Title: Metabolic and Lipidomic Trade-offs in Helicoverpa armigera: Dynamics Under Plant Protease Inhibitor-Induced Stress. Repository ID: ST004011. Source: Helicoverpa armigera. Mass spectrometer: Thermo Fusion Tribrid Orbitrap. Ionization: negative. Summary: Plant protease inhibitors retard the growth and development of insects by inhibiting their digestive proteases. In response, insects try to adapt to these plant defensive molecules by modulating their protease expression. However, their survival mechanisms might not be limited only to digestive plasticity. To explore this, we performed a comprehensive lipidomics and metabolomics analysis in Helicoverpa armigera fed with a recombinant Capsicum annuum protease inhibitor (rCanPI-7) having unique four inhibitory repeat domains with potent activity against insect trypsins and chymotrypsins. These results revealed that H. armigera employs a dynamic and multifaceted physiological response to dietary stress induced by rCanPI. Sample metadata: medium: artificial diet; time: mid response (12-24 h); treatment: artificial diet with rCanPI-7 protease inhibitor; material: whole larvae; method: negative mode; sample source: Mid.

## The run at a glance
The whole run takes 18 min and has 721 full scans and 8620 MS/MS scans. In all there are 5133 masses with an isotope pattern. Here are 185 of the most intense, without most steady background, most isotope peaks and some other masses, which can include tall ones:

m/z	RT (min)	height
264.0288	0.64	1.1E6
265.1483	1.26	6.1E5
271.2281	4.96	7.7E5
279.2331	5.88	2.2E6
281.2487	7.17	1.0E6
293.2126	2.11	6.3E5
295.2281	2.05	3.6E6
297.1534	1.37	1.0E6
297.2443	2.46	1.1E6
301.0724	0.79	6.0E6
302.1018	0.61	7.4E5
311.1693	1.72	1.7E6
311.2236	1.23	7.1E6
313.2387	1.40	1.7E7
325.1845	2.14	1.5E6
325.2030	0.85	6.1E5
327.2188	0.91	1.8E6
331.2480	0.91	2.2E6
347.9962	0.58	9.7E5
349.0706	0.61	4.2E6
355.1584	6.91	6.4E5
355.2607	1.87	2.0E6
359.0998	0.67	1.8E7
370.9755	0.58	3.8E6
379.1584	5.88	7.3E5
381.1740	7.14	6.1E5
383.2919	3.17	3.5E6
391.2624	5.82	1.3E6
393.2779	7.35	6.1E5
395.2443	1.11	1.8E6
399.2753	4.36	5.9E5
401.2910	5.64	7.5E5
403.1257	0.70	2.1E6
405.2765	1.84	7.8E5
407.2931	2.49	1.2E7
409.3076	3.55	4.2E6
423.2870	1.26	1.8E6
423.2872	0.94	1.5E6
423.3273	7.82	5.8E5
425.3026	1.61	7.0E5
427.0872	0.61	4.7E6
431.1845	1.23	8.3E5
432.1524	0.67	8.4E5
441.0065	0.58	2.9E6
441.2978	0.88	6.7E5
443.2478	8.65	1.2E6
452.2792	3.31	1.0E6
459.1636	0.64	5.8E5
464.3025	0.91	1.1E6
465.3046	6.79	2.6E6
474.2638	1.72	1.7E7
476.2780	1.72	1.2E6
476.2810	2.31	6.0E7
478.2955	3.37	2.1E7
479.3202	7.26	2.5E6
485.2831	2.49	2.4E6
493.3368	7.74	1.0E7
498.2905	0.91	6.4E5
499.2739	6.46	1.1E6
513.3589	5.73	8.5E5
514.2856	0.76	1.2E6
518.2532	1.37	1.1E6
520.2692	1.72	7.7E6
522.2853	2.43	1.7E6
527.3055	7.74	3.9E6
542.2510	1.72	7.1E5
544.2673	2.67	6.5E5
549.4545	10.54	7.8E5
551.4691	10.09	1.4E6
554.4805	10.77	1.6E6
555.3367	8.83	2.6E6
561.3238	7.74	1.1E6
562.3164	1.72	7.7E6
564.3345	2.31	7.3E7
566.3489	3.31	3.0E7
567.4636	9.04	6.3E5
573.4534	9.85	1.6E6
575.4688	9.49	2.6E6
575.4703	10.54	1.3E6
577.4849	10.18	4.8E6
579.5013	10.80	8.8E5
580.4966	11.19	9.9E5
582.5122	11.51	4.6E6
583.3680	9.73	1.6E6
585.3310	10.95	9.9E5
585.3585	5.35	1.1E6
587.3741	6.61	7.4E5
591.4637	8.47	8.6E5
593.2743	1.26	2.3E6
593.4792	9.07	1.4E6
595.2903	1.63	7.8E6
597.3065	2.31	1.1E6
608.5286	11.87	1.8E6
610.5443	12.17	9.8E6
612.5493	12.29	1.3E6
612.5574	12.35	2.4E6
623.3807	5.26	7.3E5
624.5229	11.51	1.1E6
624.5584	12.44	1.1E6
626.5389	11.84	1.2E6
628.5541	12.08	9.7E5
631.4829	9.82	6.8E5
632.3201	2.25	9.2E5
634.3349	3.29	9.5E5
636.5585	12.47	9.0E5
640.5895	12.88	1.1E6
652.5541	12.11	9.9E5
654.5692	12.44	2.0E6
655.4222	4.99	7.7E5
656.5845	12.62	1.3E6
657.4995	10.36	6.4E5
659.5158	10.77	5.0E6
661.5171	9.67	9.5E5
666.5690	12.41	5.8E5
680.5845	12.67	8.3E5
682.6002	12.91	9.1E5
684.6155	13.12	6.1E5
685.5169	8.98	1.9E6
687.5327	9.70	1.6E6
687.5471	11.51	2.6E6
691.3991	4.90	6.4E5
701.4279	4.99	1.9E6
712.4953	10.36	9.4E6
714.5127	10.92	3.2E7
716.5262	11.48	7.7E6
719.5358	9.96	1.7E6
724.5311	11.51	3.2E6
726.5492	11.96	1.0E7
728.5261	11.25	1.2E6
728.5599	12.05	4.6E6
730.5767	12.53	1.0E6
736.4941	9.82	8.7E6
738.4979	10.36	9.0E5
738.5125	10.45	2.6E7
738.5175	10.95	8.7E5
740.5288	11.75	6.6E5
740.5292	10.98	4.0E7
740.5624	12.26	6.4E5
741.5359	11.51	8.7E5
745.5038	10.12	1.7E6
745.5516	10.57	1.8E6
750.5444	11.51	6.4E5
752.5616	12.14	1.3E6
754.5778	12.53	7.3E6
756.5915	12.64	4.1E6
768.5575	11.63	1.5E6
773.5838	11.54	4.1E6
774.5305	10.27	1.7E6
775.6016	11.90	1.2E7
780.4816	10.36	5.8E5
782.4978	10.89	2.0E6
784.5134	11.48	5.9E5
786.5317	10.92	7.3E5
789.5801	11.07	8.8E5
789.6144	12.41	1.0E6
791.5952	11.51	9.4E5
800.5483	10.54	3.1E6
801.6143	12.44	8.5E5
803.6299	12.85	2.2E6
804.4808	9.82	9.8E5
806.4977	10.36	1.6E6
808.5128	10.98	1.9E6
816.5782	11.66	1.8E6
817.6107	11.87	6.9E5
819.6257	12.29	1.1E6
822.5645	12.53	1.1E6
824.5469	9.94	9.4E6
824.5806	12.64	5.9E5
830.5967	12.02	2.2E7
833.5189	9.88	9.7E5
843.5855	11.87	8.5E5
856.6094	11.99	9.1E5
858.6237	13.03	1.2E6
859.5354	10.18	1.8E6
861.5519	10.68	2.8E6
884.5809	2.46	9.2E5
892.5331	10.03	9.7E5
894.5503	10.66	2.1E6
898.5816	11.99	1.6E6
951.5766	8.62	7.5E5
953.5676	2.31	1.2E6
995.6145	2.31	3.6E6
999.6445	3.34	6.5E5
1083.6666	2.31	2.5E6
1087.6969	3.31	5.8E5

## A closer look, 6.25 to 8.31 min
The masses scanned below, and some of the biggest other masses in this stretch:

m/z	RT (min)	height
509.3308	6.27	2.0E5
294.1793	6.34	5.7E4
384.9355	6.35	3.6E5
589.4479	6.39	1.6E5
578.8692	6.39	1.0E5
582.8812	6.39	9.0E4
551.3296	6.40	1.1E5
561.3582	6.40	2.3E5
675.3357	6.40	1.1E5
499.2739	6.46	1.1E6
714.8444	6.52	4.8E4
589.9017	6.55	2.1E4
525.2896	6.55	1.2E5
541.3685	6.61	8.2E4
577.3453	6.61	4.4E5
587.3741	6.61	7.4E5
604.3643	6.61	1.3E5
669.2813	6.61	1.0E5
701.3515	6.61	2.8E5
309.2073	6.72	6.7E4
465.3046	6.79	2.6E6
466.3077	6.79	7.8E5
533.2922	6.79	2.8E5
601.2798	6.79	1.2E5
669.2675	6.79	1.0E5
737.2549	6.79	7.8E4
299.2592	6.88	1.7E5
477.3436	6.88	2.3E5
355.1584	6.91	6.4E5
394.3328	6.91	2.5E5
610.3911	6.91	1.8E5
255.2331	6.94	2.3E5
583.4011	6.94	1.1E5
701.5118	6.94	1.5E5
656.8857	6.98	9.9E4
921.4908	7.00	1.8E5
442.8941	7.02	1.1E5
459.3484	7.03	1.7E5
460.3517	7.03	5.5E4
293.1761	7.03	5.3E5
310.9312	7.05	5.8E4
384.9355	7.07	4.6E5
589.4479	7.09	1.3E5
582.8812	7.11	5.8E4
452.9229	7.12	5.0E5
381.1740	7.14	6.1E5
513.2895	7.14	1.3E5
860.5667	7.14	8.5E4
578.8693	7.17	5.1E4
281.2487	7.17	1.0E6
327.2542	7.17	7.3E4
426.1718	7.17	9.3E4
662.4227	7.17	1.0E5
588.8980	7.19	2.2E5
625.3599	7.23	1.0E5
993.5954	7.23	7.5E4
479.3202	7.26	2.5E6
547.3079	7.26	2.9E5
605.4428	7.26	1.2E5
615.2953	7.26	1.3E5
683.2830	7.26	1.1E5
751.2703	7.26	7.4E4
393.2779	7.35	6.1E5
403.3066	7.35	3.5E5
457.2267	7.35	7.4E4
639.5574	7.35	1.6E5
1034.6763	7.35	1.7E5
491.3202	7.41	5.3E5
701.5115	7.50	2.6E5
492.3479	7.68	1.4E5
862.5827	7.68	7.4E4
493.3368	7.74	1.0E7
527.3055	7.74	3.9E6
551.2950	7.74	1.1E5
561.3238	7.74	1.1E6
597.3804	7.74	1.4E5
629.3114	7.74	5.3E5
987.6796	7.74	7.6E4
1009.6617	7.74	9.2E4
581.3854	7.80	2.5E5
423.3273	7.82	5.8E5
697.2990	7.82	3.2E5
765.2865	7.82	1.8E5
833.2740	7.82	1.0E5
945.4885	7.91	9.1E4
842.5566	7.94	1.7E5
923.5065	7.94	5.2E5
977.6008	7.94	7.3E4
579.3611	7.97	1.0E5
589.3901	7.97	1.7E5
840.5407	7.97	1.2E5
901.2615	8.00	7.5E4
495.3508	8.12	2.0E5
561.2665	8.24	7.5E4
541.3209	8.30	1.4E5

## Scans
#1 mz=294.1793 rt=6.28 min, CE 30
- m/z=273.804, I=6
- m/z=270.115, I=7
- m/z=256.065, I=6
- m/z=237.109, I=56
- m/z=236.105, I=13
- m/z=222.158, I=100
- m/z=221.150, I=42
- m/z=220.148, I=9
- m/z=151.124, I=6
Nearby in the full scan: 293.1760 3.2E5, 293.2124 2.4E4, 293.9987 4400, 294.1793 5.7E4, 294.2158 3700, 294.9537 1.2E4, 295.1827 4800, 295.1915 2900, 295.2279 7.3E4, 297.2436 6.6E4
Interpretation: Ion formula C17H25O4-; adduct and structure open. What was isolated is the M+1 isotope of that ion.

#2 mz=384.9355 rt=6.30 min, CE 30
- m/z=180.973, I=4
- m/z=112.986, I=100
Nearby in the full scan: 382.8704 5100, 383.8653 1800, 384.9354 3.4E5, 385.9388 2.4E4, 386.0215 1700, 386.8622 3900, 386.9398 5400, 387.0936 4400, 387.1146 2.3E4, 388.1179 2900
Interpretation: Reads as salt cluster ion (C6O6F9Na2-).

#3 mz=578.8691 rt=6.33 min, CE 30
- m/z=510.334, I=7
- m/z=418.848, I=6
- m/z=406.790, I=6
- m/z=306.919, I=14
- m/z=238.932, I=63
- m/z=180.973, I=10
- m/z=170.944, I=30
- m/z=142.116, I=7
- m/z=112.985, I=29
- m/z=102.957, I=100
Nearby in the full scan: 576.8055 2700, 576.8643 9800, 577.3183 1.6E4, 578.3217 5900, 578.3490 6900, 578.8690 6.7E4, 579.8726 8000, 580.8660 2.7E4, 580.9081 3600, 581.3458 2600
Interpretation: Reads as inorganic or metal-containing ion.

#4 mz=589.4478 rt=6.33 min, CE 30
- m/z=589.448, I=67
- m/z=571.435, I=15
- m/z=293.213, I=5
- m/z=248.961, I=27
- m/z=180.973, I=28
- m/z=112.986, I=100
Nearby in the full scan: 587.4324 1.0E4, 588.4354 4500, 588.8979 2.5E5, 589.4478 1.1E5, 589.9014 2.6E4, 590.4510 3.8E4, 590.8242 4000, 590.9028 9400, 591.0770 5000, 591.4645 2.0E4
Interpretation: Ion formula probably C36H61O6-. This ion alone may not settle the call. Much of the strong signal is not assigned to this ion. The spectrum may be mixed.

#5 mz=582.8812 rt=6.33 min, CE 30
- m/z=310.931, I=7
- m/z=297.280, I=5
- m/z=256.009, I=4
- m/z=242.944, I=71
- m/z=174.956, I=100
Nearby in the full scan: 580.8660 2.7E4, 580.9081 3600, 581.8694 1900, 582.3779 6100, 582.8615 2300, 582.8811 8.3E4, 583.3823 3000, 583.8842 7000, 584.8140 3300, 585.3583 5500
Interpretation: Reads as inorganic or metal-containing ion.

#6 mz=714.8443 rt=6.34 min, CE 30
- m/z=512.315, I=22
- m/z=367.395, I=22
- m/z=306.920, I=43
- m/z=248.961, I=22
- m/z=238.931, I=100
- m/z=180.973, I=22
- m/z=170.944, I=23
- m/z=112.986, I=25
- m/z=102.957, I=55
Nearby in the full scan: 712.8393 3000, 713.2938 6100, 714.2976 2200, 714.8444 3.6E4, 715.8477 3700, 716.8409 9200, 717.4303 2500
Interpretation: Reads as salt cluster ion (C10H10O20ClNa10-).

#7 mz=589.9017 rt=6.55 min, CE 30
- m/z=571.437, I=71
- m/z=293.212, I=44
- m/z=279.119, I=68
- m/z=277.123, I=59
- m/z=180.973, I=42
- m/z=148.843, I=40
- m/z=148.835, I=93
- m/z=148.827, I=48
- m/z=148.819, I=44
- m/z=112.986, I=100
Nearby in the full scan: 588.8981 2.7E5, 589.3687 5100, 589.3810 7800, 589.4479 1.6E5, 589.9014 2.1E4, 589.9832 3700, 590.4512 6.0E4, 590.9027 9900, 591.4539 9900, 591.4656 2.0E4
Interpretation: Reads as inorganic or metal-containing ion. A better scan would help confirm this. The spectrum may be mixed.

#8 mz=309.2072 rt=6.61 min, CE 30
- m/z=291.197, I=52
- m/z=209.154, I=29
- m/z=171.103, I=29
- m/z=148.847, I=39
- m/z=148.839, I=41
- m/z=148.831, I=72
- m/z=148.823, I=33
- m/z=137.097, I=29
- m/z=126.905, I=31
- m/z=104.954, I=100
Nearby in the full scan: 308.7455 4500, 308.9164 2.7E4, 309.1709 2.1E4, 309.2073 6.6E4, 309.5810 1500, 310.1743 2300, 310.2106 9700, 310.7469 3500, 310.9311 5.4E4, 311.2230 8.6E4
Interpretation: Ion formula C18H29O4-; adduct and structure open. Much of the strong signal is not assigned to this ion.

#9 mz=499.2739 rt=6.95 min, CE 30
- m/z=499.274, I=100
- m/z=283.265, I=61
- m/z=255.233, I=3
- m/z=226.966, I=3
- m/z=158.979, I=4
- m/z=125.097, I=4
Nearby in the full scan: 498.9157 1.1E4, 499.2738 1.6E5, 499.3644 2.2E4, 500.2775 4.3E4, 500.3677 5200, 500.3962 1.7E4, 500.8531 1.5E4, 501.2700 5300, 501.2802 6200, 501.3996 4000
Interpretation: Ion formula probably C26H43O7S-.
Peaks:
125.097 C8H13O-
255.233 C16H31O2-
283.265 C18H35O2-
499.274 C26H43O7S- (precursor)

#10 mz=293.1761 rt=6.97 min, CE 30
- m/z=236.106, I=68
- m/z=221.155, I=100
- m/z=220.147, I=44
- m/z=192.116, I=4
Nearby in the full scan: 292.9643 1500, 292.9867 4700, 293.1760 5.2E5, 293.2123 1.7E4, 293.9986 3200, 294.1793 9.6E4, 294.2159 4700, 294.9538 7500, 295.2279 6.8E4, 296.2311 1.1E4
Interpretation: Precursor ion composition C17H25O4-; no structure assigned.
Peaks:
220.147 C14H20O2-•
221.155 C14H21O2-
236.106 C13H16O4-•

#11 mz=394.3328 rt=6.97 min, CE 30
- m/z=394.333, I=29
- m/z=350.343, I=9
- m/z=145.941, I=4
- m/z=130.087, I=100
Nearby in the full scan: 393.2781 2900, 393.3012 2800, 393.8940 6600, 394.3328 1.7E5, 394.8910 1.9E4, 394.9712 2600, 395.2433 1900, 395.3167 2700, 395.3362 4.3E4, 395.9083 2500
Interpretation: Ion C24H44NO3-, likely [M-H]- of C24H45NO3; structure open.
Peaks:
130.087 C6H12NO2-
350.343 C23H44NO-
394.333 C24H44NO3- (precursor)

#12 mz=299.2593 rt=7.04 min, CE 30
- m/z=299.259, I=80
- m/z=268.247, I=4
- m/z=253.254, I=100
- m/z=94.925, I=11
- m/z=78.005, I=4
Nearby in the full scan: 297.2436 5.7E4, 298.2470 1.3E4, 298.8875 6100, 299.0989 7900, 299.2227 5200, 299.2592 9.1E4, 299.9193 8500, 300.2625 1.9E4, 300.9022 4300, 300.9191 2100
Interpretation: Ion formula C18H35O3-; adduct and structure open.
Peaks:
253.254 C17H33O-
299.259 C18H35O3- (precursor)

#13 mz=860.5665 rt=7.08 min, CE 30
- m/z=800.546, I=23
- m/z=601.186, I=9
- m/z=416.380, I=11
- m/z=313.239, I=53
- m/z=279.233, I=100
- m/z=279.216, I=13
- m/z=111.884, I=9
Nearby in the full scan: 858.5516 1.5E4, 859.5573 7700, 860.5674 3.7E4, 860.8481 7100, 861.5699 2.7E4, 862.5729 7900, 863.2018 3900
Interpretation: Ion C45H83NO12P-, likely [M+HCOO]- of C44H82NO10P; structure open.
Peaks:
279.233 C18H31O2-
313.239 C18H33O4-
800.546 C43H79NO10P-

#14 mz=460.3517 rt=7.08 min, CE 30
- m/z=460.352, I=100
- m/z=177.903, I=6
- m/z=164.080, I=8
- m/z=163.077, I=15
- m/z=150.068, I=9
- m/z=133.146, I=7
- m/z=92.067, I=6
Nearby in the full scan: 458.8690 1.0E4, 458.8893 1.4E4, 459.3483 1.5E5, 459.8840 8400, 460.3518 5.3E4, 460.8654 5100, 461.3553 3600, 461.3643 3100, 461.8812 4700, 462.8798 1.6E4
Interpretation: Ion formula C29H47O4-; adduct and structure open. What was isolated is the M+1 isotope of that ion.

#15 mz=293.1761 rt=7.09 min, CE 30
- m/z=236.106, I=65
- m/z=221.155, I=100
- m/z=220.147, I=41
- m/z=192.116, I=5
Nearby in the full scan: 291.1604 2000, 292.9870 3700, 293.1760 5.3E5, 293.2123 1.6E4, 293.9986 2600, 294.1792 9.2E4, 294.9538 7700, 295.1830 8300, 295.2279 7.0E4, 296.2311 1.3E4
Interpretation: Level 4: C17H25O4-.
Peaks:
220.147 C14H20O2-•
221.155 C14H21O2-
236.106 C13H16O4-•

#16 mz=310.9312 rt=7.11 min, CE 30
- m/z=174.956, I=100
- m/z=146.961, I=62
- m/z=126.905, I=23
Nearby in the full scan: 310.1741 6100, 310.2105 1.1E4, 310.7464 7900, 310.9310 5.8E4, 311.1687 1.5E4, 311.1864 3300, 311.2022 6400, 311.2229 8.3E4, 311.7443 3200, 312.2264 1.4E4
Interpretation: Reads as inorganic or metal-containing ion. The spectrum may be mixed.

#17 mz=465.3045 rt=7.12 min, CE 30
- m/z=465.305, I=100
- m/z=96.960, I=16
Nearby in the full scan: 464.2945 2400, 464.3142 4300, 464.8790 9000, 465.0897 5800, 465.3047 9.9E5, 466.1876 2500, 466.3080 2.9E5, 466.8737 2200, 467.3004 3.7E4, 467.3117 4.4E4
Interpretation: Ion C27H45O4S-, likely [M-H]- of C27H46O4S; structure open. Class: Steroids and steroid derivatives. A better scan would help confirm this.
Peaks:
96.960 HO4S-
465.305 C27H45O4S- (precursor)
Possible structures for C27H46O4S [M-H]- (probability):
cholesterol sulfate, CC(C)CCCC(C)C1CCC2C3CC=C4CC(OS(=O)(=O)O)CCC4(C)C3CCC12C 37%
CC(C)CCCC(C)C1CCC2C3CC=C4C(OS(=O)(=O)O)CCCC4(C)C3CCC12C 14%
CC(CCC(C)(C)C)C1CCC2C3CC=C4CC(OS(=O)(=O)O)CCC4(C)C3CCC12C 8%
CC(C)CCCC(C)C1CCC2C3CC=C4CCCC(OS(=O)(=O)O)C4(C)C3CCC12C 7%
CC(C)CCCC(C)C1CC2C3CC=C4CC(OS(=O)(=O)O)CCC4(C)C3CCC2(C)C1 6%
other 28%

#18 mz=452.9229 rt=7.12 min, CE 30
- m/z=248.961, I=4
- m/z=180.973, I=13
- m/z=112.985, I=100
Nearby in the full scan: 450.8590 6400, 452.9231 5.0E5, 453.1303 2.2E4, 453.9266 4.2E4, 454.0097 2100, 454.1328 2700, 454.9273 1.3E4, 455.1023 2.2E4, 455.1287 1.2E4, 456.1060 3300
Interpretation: Reads as salt cluster ion (C7H7O14Na6-).

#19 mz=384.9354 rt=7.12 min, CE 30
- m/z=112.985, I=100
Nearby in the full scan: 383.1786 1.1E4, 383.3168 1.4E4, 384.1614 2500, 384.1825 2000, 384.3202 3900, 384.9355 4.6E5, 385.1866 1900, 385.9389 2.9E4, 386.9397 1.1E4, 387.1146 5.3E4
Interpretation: Reads as salt cluster ion (C6O6F9Na2-).

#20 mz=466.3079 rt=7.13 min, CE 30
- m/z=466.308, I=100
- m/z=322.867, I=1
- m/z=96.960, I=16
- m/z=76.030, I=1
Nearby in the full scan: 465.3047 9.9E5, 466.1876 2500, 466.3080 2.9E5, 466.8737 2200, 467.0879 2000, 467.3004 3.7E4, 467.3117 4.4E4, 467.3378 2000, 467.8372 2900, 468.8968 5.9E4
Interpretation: Ion C27H45O4S-, likely [M-H]- of C27H46O4S; structure open. What was isolated is the M+1 isotope of that ion.

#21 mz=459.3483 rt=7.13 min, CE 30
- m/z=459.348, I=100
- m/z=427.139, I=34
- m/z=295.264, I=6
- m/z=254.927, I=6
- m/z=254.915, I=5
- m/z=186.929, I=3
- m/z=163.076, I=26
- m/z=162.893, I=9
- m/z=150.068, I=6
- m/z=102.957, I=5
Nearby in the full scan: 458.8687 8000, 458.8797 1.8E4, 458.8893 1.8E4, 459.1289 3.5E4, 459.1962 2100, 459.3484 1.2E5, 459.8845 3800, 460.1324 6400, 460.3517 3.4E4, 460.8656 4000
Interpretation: Ion C29H47O4-, likely [M-H]- of C29H48O4; structure open.

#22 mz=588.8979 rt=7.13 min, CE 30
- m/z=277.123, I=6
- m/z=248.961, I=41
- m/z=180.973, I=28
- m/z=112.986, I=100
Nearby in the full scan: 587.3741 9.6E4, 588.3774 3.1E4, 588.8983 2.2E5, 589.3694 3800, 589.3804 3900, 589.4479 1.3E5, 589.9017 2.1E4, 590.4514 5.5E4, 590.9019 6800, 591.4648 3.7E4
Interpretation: Reads as inorganic or metal-containing ion.

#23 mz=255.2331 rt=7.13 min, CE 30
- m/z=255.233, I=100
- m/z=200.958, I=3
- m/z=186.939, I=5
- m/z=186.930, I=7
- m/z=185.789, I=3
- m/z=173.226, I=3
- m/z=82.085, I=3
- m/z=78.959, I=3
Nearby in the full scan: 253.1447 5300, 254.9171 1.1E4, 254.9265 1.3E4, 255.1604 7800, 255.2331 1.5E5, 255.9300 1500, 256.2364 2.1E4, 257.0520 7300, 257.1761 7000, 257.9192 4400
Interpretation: Ion formula probably C16H31O2-. Possibly formed in the source.

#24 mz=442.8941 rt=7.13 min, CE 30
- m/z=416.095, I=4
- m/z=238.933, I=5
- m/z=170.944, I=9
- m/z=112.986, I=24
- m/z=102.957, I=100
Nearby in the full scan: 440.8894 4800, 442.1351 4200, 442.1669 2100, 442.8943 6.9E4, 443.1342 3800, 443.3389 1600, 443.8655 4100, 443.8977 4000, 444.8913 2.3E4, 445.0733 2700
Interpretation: Reads as inorganic or metal-containing ion.

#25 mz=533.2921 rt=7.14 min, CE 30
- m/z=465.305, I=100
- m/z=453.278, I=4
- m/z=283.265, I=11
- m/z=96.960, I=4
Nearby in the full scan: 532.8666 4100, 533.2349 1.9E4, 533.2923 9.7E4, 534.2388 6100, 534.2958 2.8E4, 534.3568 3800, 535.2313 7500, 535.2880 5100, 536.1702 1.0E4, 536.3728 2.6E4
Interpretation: Comes out with scan 17, and together they fit one molecule, C27H46O4S, as [M-H]- there and [M-H+HCOONa]- here. From this scan alone: Tentative formulas, best first: C24H46N4O5PS- 0.46.

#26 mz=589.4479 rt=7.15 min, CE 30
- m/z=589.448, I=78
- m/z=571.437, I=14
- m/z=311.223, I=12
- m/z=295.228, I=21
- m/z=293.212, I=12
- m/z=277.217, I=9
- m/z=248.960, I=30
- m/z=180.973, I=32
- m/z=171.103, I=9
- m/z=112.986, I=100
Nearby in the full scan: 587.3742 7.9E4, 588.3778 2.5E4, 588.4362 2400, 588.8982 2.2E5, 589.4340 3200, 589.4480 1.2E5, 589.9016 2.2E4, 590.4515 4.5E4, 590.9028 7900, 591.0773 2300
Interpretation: Unknown. The spectrum may be mixed.

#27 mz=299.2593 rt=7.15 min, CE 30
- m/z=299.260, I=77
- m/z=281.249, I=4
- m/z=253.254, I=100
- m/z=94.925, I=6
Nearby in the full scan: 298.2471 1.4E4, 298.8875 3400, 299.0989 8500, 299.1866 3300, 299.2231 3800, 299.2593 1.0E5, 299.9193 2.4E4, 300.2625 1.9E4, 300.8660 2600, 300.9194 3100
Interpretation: Ion formula C18H35O3-; adduct and structure open.
Peaks:
253.254 C17H33O-
281.249 C18H33O2-
299.260 C18H35O3- (precursor)

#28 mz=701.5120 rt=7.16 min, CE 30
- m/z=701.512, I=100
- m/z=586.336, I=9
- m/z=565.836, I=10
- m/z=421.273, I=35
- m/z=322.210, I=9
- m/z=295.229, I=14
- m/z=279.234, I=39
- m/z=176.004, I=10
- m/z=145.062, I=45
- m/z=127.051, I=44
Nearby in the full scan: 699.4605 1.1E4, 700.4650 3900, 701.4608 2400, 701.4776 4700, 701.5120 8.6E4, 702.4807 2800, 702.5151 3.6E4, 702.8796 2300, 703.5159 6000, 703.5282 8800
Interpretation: Ion formula probably C41H69N2O7-.
Peaks:
127.051 C5H7N2O2-
145.062 C5H9N2O3-
279.234 C18H31O2-
295.229 C18H31O3-
421.273 C23H37N2O5-
701.512 C41H69N2O7- (precursor)

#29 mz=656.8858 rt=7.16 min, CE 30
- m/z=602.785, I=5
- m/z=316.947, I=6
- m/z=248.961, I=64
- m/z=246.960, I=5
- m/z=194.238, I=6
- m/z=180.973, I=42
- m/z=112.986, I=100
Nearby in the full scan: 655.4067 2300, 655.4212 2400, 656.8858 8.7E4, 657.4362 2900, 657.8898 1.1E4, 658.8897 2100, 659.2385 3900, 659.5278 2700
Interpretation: Reads as inorganic or metal-containing ion.

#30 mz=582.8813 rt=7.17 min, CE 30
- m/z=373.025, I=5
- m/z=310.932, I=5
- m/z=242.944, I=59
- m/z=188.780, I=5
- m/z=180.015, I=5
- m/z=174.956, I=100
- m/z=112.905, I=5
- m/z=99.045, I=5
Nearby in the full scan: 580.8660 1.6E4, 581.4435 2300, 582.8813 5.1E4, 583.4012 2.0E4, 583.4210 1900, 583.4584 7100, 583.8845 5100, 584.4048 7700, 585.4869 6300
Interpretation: Reads as inorganic or metal-containing ion.

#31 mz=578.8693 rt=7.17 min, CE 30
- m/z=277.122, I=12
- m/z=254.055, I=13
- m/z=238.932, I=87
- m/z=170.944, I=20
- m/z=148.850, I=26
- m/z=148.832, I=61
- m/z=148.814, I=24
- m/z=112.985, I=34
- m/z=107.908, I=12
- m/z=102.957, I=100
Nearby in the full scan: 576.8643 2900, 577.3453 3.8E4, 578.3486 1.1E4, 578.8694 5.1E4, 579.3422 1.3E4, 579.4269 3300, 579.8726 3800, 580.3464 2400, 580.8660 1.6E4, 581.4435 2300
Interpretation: Reads as inorganic or metal-containing ion.

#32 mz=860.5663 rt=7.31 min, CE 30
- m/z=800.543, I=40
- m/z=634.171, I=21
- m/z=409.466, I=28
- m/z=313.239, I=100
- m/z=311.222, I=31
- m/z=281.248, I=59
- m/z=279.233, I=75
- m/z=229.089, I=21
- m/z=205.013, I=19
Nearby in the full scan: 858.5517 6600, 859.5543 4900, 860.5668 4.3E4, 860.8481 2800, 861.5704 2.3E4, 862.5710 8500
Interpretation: Ion C45H83NO12P-, likely [M+HCOO]- of C44H82NO10P; structure open.
Peaks:
279.233 C18H31O2-
281.248 C18H33O2-
311.222 C18H31O4-
313.239 C18H33O4-
800.543 C43H79NO10P-

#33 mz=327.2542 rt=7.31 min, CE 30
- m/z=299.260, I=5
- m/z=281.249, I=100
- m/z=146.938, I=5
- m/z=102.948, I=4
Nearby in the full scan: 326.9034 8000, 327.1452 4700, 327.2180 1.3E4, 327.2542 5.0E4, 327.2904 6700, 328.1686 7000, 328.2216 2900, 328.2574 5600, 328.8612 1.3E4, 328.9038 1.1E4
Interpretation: Ion formula C19H35O4-; adduct and structure open.
Peaks:
281.249 C18H33O2-
299.260 C18H35O3-

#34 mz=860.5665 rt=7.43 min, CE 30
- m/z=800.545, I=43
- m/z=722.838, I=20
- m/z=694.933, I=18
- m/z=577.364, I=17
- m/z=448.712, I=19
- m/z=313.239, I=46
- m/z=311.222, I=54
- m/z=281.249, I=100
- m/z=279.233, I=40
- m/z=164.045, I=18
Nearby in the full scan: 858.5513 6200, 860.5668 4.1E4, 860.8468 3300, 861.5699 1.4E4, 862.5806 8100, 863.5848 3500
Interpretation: Lipid PS 37:2 (C43H80NO10P, [M+CH3COO]-); chains and positions are not fixed.
Peaks:
279.233 C18H31O2-
281.249 C18H33O2-
311.222 C18H31O4-
313.239 C18H33O4-
577.364 C32H51NO8-•
800.545 C43H79NO10P-

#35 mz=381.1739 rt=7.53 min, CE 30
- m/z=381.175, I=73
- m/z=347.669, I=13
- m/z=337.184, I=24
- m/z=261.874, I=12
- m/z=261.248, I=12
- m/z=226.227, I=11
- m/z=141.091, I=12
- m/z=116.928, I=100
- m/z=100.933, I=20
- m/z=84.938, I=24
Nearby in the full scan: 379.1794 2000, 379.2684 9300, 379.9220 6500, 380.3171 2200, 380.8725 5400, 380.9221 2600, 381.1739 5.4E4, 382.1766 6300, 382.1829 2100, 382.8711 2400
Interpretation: Reads as chromium adduct ion (CrC18H33O5-).

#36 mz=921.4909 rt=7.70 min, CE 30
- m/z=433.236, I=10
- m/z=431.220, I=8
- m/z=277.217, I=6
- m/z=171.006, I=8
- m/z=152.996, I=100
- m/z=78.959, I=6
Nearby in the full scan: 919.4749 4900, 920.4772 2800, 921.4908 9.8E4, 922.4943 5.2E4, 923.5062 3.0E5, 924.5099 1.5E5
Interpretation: Tentatively CCC=CC=CC=CCCCCCCCCCC(=O)OCC(O)COP(=O)(O)OCC(O)COP(=O)(O)OCC(O)COC(=O)CCCCCCCCC=CC=CCCCCC or a related isomer (C45H80O15P2, [M-H]-). Class: Glycerophospholipids.
Peaks:
78.959 O3P-
152.996 C3H6O5P-
171.006 C3H8O6P-
277.217 C18H29O2-
431.220 C21H36O7P-
433.236 C21H38O7P-
Possible structures for C45H80O15P2 [M-H]- (probability):
CCC=CC=CC=CCCCCCCCCCC(=O)OCC(O)COP(=O)(O)OCC(O)COP(=O)(O)OCC(O)COC(=O)CCCCCCCCC=CC=CCCCCC 42%
other 58%

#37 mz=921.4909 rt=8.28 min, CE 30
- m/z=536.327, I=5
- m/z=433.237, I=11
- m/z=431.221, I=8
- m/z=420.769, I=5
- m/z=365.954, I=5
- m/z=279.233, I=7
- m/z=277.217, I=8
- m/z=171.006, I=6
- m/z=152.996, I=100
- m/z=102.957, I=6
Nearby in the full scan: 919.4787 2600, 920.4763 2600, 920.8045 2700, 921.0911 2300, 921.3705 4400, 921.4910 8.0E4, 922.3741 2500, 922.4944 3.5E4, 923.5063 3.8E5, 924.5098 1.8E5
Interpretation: Tentatively CCC=CC=CC=CCCCCCCCCCC(=O)OCC(O)COP(=O)(O)OCC(O)COP(=O)(O)OCC(O)COC(=O)CCCCCCCCC=CC=CCCCCC or a related isomer (C45H80O15P2, [M-H]-).
Peaks:
152.996 C3H6O5P-
171.006 C3H8O6P-
277.217 C18H29O2-
279.233 C18H31O2-
431.221 C21H36O7P-
Possible structures for C45H80O15P2 [M-H]- (probability):
CCC=CC=CC=CCCCCCCCCCC(=O)OCC(O)COP(=O)(O)OCC(O)COP(=O)(O)OCC(O)COC(=O)CCCCCCCCC=CC=CCCCCC 42%
other 58%

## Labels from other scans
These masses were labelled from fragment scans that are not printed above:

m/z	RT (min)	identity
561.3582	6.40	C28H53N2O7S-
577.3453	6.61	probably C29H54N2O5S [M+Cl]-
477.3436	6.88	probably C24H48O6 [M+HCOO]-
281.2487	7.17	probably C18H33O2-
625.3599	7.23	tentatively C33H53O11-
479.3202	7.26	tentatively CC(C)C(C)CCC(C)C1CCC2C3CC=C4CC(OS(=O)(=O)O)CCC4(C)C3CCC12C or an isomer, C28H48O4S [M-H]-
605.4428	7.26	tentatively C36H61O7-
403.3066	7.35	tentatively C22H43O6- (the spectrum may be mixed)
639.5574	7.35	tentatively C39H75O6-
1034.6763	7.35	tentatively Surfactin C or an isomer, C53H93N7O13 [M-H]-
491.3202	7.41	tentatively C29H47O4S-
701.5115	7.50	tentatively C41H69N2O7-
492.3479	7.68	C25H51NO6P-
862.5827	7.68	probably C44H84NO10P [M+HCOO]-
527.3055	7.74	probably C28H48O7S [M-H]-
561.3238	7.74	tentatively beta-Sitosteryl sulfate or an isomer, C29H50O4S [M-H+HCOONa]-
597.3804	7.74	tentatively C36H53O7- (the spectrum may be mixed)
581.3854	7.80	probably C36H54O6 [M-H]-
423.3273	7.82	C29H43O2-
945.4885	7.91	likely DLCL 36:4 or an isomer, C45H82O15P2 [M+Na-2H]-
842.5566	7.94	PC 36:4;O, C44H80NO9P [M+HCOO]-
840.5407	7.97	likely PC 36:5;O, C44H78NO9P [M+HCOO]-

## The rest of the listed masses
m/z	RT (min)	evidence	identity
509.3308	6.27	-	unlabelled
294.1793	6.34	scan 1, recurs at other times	perhaps an isotope peak of C17H25O4- (perhaps background, or a peak's tail)
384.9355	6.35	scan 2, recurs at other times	probably a salt cluster ion (perhaps background, or a peak's tail)
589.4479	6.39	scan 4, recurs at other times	tentatively C36H61O6- (the spectrum may be mixed) (perhaps background, or a peak's tail)
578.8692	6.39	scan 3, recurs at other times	probably an inorganic or metal-containing ion (perhaps background, or a peak's tail)
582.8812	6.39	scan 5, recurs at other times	probably an inorganic or metal-containing ion (perhaps background, or a peak's tail)
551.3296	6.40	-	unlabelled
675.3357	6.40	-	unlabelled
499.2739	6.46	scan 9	tentatively C26H43O7S-
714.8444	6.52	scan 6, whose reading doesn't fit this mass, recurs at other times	unlabelled (perhaps background, or a peak's tail)
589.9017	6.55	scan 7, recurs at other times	probably an inorganic or metal-containing ion (perhaps background, or a peak's tail)
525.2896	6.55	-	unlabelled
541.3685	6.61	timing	probably [M-H]- of the molecule that gives 577.3453 (C29H54N2O5S)
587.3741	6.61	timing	probably [M+HCOO]- of the molecule that gives 577.3453 (C29H54N2O5S)
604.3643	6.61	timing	probably [M+NO3]- of the molecule that gives 577.3453 (C29H54N2O5S)
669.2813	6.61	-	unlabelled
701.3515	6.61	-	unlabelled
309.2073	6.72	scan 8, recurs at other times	probably C18H29O4- (the spectrum may be mixed) (perhaps background, or a peak's tail)
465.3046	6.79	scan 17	probably C27H46O4S [M-H]-
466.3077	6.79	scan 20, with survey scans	probably an isotope peak of 465.3046
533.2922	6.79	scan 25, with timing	probably [M-H+HCOONa]- of the molecule that gives 465.3046 (C27H46O4S)
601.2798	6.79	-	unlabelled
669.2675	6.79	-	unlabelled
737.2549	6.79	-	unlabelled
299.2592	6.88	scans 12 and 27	C18H35O3-
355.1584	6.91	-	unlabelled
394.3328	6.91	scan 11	probably C24H45NO3 [M-H]-
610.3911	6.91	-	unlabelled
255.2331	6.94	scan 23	tentatively C16H31O2-
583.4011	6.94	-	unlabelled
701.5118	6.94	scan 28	tentatively C41H69N2O7-
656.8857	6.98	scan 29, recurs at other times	probably an inorganic or metal-containing ion (perhaps background, or a peak's tail)
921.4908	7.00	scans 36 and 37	tentatively CCC=CC=CC=CCCCCCCCCCC(=O)OCC(O)COP(=O)(O)OCC(O)COP(=O)(O)OCC(O)COC(=O)CCCCCCCCC=CC=CCCCCC or an isomer, C45H80O15P2 [M-H]-
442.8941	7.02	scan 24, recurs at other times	probably an inorganic or metal-containing ion (perhaps background, or a peak's tail)
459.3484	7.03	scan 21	probably C29H48O4 [M-H]-
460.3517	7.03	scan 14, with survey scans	probably an isotope peak of 459.3484
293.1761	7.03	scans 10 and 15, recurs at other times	C17H25O4- (perhaps background, or a peak's tail)
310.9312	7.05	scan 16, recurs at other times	probably an inorganic or metal-containing ion (perhaps background, or a peak's tail)
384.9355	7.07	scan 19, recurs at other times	probably a salt cluster ion (perhaps background, or a peak's tail)
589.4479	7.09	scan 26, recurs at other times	unlabelled (perhaps background, or a peak's tail)
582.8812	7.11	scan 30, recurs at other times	probably an inorganic or metal-containing ion (perhaps background, or a peak's tail)
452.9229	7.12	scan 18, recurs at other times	probably a salt cluster ion (perhaps background, or a peak's tail)
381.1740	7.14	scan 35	probably a chromium adduct ion
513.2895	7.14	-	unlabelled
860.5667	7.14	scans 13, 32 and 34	PS 37:2, C43H80NO10P [M+CH3COO]-
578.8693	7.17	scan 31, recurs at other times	probably an inorganic or metal-containing ion (perhaps background, or a peak's tail)
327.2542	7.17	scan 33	C19H35O4-
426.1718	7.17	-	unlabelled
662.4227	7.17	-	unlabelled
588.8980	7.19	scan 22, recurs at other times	probably an inorganic or metal-containing ion (perhaps background, or a peak's tail)
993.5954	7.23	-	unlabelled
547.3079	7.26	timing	probably [M-H+HCOONa]- of the molecule that gives 479.3202 (C28H48O4S)
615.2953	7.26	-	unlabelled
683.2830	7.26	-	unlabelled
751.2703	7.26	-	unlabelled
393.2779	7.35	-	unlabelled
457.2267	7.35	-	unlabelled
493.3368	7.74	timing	probably [M-H]- of the molecule that gives 561.3238 (tentatively beta-Sitosteryl sulfate or an isomer)
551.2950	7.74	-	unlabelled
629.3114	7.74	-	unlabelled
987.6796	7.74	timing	probably [2M-H]- of the molecule that gives 561.3238 (tentatively beta-Sitosteryl sulfate or an isomer)
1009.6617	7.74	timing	probably [2M+Na-2H]- of the molecule that gives 561.3238 (tentatively beta-Sitosteryl sulfate or an isomer)
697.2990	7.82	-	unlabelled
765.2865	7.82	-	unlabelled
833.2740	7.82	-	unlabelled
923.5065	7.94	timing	probably [M-H]- of the molecule that gives 945.4885 (likely DLCL 36:4 or an isomer)
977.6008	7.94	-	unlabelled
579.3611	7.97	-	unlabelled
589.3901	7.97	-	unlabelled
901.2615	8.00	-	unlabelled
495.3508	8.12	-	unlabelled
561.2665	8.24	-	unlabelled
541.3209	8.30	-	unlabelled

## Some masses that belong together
- At 6.61 min, 4 masses probably come from one molecule, C29H54N2O5S: 577.3453 [M+Cl]-, 541.3685 [M-H]-, 587.3741 [M+HCOO]- and 604.3643 [M+NO3]-.
- At 6.79 min, 2 masses probably come from one molecule, C27H46O4S: 465.3046 [M-H]- and 533.2922 [M-H+HCOONa]-.
- At 7.26 min, 2 masses probably come from one molecule, tentatively CC(C)C(C)CCC(C)C1CCC2C3CC=C4CC(OS(=O)(=O)O)CCC4(C)C3CCC12C or an isomer (C28H48O4S): 479.3202 [M-H]- and 547.3079 [M-H+HCOONa]-.
- At 7.74 min, 4 masses probably come from one molecule, tentatively beta-Sitosteryl sulfate or an isomer (C29H50O4S): 561.3238 [M-H+HCOONa]-, 493.3368 [M-H]-, 987.6796 [2M-H]- and 1009.6617 [2M+Na-2H]-.
- At 7.91 min, 2 masses probably come from one molecule, likely DLCL 36:4 or an isomer (C45H82O15P2): 945.4885 [M+Na-2H]- and 923.5065 [M-H]-.